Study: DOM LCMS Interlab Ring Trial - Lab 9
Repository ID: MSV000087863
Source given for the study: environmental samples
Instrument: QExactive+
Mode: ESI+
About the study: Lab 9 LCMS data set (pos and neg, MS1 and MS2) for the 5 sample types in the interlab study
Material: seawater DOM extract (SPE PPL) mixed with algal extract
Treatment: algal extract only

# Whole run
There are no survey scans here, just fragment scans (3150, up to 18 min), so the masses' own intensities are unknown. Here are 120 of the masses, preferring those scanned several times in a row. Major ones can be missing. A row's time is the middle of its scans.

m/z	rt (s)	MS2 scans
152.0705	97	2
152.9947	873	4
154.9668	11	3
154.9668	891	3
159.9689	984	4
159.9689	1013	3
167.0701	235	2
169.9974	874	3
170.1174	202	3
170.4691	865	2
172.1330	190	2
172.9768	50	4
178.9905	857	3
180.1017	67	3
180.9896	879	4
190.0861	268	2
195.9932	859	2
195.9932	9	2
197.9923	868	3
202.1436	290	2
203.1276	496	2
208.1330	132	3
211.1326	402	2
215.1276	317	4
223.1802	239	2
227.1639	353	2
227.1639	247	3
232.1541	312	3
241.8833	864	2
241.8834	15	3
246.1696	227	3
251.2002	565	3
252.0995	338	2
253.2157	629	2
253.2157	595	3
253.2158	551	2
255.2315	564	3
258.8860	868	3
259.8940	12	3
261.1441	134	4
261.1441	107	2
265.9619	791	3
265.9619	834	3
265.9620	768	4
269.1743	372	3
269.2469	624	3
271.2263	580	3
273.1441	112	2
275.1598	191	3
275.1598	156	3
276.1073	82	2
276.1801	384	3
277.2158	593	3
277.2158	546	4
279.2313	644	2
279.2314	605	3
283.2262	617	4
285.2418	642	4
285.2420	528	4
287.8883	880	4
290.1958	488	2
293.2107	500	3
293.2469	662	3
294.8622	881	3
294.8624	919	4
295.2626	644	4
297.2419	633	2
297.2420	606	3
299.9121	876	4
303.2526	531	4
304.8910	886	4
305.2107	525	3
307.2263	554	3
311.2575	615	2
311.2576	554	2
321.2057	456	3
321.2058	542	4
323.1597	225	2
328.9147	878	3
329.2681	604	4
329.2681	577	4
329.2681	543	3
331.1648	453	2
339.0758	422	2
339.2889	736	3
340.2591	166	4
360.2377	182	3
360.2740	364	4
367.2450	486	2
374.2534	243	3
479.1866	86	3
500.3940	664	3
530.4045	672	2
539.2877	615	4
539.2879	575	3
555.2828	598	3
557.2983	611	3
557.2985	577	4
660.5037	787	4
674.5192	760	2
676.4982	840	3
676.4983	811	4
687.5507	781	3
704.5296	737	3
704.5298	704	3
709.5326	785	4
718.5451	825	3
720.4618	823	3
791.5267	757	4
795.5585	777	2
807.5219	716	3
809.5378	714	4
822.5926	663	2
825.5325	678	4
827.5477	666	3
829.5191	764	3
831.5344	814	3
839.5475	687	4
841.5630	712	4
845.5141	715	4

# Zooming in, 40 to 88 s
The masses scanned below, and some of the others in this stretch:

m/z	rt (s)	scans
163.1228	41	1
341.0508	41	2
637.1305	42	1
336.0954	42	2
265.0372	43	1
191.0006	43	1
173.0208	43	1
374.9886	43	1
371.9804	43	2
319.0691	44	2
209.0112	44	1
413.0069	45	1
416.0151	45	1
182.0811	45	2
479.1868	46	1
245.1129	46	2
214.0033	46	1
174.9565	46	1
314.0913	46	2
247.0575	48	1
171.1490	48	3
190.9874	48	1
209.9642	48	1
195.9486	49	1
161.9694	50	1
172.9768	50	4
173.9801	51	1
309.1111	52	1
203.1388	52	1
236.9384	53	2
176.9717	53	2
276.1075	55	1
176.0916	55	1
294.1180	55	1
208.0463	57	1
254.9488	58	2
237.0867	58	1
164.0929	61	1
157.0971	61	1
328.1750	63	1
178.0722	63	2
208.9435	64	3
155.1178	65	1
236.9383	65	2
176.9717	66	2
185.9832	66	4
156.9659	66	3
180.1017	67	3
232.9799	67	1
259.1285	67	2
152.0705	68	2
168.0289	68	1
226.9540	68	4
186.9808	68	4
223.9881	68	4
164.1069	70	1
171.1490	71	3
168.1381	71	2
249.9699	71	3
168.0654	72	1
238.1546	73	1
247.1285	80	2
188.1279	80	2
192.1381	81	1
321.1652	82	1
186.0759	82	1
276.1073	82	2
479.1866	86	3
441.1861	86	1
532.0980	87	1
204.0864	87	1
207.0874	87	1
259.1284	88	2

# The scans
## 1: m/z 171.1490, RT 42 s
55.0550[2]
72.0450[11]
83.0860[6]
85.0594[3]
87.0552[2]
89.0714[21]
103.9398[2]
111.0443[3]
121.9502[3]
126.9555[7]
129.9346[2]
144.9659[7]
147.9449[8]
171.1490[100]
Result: C9H19N2O+; most likely C9H18N2O as [M+H]+. No structure assigned.
Annotated peaks:
- 55.0550 C4H7+
- 72.0450 C3H6NO+ (loss of C6H13N)
- 83.0860 C6H11+ (loss of C3H8N2O)
- 87.0552 C3H7N2O+ (loss of C6H12)
- 89.0714 C3H9N2O+ (loss of C6H10)
- 171.1490 C9H19N2O+ (precursor)

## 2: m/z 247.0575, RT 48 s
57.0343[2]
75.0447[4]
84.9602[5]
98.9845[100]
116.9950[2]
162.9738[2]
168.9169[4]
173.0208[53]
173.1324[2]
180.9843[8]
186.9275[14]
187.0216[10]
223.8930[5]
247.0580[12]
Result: Tentative composition C11H12NaO5+. This ion alone may not settle the call.
Annotated peaks:
- 173.0208 C8H6NaO3+ (loss of C3H6O2)
- 247.0580 C11H12NaO5+ (precursor)

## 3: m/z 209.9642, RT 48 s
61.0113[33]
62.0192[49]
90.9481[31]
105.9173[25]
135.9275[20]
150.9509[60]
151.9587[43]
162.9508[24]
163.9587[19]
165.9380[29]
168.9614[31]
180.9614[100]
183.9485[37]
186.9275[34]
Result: Reads as inorganic or metal-containing ion.

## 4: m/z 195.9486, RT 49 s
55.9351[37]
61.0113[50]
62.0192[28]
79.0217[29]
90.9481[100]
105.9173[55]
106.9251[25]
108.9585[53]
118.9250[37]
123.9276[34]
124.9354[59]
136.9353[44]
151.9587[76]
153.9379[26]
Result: Reads as inorganic or metal-containing ion.

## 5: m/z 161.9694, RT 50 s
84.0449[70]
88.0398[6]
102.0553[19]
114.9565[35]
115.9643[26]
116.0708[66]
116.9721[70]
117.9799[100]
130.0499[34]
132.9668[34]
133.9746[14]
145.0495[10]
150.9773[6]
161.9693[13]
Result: Mass differences fit CO to 133.9746, CO2 to 117.9799, CH2O2 to 115.9643.

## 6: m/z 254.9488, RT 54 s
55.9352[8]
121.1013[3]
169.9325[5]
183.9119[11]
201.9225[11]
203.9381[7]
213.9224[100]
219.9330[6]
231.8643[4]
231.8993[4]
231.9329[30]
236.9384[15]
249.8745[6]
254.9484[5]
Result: Reads as inorganic or metal-containing ion.

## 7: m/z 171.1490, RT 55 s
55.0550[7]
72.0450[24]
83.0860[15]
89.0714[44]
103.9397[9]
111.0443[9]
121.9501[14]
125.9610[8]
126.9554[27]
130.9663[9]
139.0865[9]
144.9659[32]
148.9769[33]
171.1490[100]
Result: C9H19N2O+; most likely C9H18N2O as [M+H]+. No structure assigned.

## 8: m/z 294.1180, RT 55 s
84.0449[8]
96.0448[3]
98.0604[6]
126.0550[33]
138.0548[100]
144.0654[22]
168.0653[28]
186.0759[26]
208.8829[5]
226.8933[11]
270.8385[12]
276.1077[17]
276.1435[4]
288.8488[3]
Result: [M+H]+, C11H19NO8, O=C(C)NC1C(O)OC(CO)C(O)C1OC(C)C(=O)O, N-Acetylmuramic Acid [level 2].
Annotated peaks:
- 84.0449 C4H6NO+
- 96.0448 C5H6NO+
- 98.0604 C5H8NO+
- 126.0550 C6H8NO2+
- 138.0548 C7H8NO2+
- 144.0654 C6H10NO3+
- 168.0653 C8H10NO3+
- 186.0759 C8H12NO4+
- 276.1077 C11H18NO7+ (loss of H2O)

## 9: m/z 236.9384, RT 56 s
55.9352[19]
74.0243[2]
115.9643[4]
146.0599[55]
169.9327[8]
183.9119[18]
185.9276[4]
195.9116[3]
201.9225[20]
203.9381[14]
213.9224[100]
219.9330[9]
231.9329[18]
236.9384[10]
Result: Reads as inorganic or metal-containing ion.

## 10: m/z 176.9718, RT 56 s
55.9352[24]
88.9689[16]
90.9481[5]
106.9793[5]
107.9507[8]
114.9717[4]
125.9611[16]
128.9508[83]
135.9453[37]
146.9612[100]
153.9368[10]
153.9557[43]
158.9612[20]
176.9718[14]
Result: Reads as inorganic or metal-containing ion.

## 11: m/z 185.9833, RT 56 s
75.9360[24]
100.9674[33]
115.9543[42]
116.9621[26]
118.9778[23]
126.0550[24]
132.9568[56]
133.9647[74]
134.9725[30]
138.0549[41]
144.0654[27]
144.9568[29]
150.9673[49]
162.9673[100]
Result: Reads as inorganic or metal-containing ion.

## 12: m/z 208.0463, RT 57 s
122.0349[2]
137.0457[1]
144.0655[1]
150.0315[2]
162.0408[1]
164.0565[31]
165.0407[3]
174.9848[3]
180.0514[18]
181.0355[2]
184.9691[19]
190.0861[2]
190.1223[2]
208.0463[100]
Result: Tentatively Pterin-6-carboxylic acid, N=c1nc(O)c2nc(C(=O)O)cnc2[nH]1 or a related isomer (C7H5N5O3, [M+H]+).
Annotated peaks:
- 122.0349 C5H4N3O+ (loss of C2H2N2O2)
- 164.0565 C6H6N5O+ (loss of CO2)
- 165.0407 C6H5N4O2+ (loss of HNCO)
- 180.0514 C6H6N5O2+ (loss of CO)
- 181.0355 C6H5N4O3+ (loss of HCN)
- 208.0463 C7H6N5O3+ (precursor)
Chance of each structure for C7H5N5O3 [M+H]+:
- Pterin-6-carboxylic acid, N=c1nc(O)c2nc(C(=O)O)cnc2[nH]1, p=47%
- 2-amino-4-hydroxypteridine-7-carboxylic acid, Nc1nc(O)c2ncc(C(=O)O)nc2n1, p=26%
- other, p=27%

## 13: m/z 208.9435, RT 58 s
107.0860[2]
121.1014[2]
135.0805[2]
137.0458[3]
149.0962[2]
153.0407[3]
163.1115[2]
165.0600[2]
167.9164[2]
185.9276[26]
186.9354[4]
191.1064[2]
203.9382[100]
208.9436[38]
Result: Reads as inorganic or metal-containing ion.

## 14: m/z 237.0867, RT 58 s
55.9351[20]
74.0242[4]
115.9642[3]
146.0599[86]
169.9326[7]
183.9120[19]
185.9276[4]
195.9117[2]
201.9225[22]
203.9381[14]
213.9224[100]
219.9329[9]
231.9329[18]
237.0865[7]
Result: Tentative composition C11H13N2O4+. Much of the strong signal is not assigned to this ion.

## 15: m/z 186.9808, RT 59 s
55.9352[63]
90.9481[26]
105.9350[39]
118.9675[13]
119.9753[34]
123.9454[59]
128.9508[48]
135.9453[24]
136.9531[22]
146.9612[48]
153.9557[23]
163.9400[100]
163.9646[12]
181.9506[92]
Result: Reads as inorganic or metal-containing ion.

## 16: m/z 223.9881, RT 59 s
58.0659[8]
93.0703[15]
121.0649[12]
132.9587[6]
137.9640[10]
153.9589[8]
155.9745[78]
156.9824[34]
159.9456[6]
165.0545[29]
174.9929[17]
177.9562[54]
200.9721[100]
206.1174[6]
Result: Reads as inorganic or metal-containing ion.

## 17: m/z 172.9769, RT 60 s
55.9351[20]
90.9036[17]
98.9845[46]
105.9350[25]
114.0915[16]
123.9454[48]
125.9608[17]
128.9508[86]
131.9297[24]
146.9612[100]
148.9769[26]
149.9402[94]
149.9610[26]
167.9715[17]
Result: Reads as inorganic or metal-containing ion.

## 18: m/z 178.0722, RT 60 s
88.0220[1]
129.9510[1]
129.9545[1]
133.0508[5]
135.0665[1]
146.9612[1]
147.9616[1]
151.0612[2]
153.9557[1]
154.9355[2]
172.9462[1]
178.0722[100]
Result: Tentative composition C7H8N5O+.

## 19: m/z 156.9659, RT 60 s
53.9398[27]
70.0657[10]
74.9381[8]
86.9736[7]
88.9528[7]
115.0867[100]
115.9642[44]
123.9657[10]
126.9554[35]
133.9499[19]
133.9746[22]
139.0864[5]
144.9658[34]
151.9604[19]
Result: Reads as inorganic or metal-containing ion.

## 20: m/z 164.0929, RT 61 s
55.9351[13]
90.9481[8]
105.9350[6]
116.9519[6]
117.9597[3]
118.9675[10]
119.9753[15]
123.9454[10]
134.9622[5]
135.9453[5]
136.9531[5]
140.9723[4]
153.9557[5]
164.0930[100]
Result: Not annotated.

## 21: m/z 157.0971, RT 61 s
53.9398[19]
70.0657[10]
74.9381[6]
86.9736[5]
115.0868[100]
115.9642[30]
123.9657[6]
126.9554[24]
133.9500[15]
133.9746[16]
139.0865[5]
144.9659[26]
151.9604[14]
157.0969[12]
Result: C7H13N2O2+; most likely C7H12N2O2 as [M+H]+. No structure assigned. Much of the strong signal is not assigned to this ion.

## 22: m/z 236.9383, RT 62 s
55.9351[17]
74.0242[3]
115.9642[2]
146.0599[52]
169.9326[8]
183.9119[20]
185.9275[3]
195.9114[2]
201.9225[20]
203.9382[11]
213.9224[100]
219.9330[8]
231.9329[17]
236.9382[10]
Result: Reads as inorganic or metal-containing ion.

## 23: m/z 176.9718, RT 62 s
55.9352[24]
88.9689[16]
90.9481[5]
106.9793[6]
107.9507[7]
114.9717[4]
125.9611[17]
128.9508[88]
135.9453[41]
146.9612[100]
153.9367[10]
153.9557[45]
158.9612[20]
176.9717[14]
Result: Reads as inorganic or metal-containing ion.

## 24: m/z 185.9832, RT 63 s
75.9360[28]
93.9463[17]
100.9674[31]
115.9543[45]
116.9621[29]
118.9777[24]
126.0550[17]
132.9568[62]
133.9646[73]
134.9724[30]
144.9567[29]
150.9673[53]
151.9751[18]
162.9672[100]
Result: Reads as inorganic or metal-containing ion.

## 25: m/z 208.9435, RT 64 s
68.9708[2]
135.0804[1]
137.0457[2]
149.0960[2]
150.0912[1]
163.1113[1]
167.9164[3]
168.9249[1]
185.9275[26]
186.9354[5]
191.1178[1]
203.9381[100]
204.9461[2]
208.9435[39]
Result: Reads as inorganic or metal-containing ion.

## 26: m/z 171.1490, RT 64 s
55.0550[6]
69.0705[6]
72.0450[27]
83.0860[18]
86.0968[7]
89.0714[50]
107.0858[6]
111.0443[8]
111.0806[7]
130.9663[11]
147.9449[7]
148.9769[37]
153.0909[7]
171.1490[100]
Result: Tentatively 3-Cyclohexyl-1,1-dimethylurea, CN(C)C(=O)NC1CCCCC1 or a related isomer (C9H18N2O, [M+H]+).
Annotated peaks:
- 55.0550 C4H7+
- 69.0705 C5H9+
- 72.0450 C3H6NO+ (loss of C6H13N)
- 83.0860 C6H11+ (loss of C3H8N2O)
- 86.0968 C5H12N+ (loss of C4H7NO)
- 89.0714 C3H9N2O+ (loss of C6H10)
- 107.0858 C8H11+
- 111.0806 C7H11O+ (loss of C2H8N2)
- 171.1490 C9H19N2O+ (precursor)
Chance of each structure for C9H18N2O [M+H]+:
- 3-Cyclohexyl-1,1-dimethylurea, CN(C)C(=O)NC1CCCCC1, p=23%
- other, p=77%

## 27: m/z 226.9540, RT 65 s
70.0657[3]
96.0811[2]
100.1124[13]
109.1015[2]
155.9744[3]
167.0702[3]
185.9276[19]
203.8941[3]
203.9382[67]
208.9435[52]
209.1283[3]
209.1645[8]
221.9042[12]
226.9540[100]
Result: Reads as salt cluster ion.

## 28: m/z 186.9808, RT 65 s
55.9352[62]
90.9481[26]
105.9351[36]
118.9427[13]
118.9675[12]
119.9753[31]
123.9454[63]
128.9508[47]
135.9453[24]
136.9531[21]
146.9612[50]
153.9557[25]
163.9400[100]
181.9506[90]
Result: Reads as inorganic or metal-containing ion.

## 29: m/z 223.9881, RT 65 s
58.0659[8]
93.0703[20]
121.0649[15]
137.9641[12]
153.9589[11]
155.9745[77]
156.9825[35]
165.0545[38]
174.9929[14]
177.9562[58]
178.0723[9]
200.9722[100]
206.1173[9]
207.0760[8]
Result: Reads as inorganic or metal-containing ion.

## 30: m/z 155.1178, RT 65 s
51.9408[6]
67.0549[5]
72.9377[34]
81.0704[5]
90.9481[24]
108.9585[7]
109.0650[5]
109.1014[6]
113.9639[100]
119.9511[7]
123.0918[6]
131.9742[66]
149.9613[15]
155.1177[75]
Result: Tentative composition C8H15N2O+. This spectrum alone may not be enough to confirm it. Much of the strong signal is not assigned to this ion.

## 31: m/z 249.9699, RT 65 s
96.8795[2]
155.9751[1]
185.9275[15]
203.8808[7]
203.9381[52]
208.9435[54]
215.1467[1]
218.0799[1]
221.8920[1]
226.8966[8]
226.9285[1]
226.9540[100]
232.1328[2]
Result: Reads as inorganic or metal-containing ion.

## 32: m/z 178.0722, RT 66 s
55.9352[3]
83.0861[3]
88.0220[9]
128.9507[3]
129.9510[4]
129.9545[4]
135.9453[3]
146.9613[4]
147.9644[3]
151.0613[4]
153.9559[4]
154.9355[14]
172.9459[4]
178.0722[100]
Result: Tentative composition C7H8N5O+. This scan alone may not settle the call.

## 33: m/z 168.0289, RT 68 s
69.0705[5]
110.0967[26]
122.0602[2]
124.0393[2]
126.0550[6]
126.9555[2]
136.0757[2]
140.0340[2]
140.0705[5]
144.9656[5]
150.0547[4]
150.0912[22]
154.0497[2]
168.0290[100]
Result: Low-mass fragments fit 140.0340 C6H6NO3+, 124.0393 C6H6NO2+.

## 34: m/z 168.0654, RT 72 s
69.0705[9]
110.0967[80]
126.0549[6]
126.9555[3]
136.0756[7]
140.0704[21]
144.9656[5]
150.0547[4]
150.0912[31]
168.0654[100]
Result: Tentative composition C8H10NO3+.

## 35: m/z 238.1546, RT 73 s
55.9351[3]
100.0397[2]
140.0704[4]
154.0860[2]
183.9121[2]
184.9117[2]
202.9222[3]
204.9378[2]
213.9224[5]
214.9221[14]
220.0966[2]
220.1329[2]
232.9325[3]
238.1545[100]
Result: Low-mass fragments fit 140.0704 C7H10NO2+, 100.0397 C4H6NO2+.

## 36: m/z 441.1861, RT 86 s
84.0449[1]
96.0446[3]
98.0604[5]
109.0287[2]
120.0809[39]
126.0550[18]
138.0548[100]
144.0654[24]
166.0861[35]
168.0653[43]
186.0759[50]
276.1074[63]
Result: C20H29N2O9+; most likely C20H28N2O9 as [M+H]+. No structure assigned.
Annotated peaks:
- 98.0604 C5H8NO+
- 120.0809 C8H10N+
- 126.0550 C6H8NO2+
- 138.0548 C7H8NO2+
- 144.0654 C6H10NO3+
- 166.0861 C9H12NO2+
- 168.0653 C8H10NO3+
- 186.0759 C8H12NO4+
- 276.1074 C11H18NO7+

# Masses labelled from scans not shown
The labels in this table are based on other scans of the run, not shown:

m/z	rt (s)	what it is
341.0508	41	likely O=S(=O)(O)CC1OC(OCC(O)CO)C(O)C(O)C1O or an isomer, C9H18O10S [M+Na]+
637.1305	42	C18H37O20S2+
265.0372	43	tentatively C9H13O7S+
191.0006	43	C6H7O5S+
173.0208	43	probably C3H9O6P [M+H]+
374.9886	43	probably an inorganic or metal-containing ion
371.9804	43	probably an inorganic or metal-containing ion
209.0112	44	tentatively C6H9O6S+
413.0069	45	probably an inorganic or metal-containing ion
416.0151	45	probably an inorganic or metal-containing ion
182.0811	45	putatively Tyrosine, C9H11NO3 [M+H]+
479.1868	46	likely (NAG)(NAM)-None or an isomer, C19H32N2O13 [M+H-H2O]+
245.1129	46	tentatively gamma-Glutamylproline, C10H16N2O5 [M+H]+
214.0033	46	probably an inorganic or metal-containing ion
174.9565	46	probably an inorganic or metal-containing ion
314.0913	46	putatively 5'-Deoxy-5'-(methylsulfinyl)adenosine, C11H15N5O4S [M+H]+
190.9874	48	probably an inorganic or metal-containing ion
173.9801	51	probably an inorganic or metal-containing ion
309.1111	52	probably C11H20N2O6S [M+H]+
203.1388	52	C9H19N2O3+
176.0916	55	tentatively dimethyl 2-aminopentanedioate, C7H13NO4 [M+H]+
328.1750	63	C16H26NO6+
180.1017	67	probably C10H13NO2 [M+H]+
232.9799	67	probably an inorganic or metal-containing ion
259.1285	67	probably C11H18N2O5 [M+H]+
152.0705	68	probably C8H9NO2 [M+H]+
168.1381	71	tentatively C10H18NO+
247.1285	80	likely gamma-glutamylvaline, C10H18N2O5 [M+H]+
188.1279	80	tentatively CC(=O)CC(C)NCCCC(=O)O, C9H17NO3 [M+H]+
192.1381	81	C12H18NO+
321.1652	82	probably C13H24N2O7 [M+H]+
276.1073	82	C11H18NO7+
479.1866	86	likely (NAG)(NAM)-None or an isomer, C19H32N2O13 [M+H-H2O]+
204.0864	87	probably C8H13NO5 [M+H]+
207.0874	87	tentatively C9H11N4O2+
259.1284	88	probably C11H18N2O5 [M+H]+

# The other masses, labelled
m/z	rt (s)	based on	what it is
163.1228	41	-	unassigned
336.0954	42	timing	probably [M+NH4]+ of the molecule that gives 341.0508 (likely O=S(=O)(O)CC1OC(OCC(O)CO)C(O)C(O)C1O or an isomer)
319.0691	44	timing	probably [M+H]+ of the molecule that gives 341.0508 (likely O=S(=O)(O)CC1OC(OCC(O)CO)C(O)C(O)C1O or an isomer)
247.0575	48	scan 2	tentatively C11H12NaO5+
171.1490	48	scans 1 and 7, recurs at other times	probably C9H18N2O [M+H]+ (perhaps background, or a peak's tail)
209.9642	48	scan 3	probably an inorganic or metal-containing ion
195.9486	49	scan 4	probably an inorganic or metal-containing ion
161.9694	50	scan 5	unassigned
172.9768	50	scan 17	probably an inorganic or metal-containing ion
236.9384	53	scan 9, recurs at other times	probably an inorganic or metal-containing ion (perhaps background, or a peak's tail)
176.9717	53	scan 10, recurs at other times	probably an inorganic or metal-containing ion (perhaps background, or a peak's tail)
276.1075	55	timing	probably [M+H-H2O]+ of the molecule that gives 294.1180 (putatively N-Acetylmuramic Acid)
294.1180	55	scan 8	putatively N-Acetylmuramic Acid, C11H19NO8 [M+H]+
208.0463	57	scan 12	tentatively Pterin-6-carboxylic acid or an isomer, C7H5N5O3 [M+H]+
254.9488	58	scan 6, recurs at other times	probably an inorganic or metal-containing ion (perhaps background, or a peak's tail)
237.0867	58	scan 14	tentatively C11H13N2O4+ (the spectrum may be mixed)
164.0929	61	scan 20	unassigned
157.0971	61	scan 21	probably C7H12N2O2 [M+H]+ (the spectrum may be mixed)
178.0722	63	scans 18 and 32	tentatively C7H8N5O+
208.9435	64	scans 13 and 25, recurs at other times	probably an inorganic or metal-containing ion (perhaps background, or a peak's tail)
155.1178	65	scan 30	tentatively C8H15N2O+ (the spectrum may be mixed)
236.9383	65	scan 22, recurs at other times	probably an inorganic or metal-containing ion (perhaps background, or a peak's tail)
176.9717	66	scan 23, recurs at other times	probably an inorganic or metal-containing ion (perhaps background, or a peak's tail)
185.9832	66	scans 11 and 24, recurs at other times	probably an inorganic or metal-containing ion (perhaps background, or a peak's tail)
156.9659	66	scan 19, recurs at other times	probably an inorganic or metal-containing ion (perhaps background, or a peak's tail)
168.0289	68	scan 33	unassigned
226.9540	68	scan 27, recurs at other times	probably a salt cluster ion (perhaps background, or a peak's tail)
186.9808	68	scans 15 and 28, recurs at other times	probably an inorganic or metal-containing ion (perhaps background, or a peak's tail)
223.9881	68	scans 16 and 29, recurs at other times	probably an inorganic or metal-containing ion (perhaps background, or a peak's tail)
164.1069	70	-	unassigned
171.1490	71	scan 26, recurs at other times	tentatively 3-Cyclohexyl-1,1-dimethylurea or an isomer, C9H18N2O [M+H]+ (perhaps background, or a peak's tail)
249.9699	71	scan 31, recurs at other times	probably an inorganic or metal-containing ion (perhaps background, or a peak's tail)
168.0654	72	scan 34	tentatively C8H10NO3+
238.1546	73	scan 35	unassigned
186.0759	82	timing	probably [M+H-H2O]+ of the molecule that gives 204.0864 (C8H13NO5)
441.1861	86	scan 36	probably C20H28N2O9 [M+H]+
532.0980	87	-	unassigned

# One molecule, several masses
- At 41 s, 3 masses probably come from one molecule, likely O=S(=O)(O)CC1OC(OCC(O)CO)C(O)C(O)C1O or an isomer (C9H18O10S): 341.0508 [M+Na]+, 319.0691 [M+H]+ and 336.0954 [M+NH4]+.
- At 55 s, 2 masses probably come from one molecule, putatively N-Acetylmuramic Acid (C11H19NO8): 294.1180 [M+H]+ and 276.1075 [M+H-H2O]+.
- At 87 s, 2 masses probably come from one molecule, C8H13NO5: 204.0864 [M+H]+ and 186.0759 [M+H-H2O]+.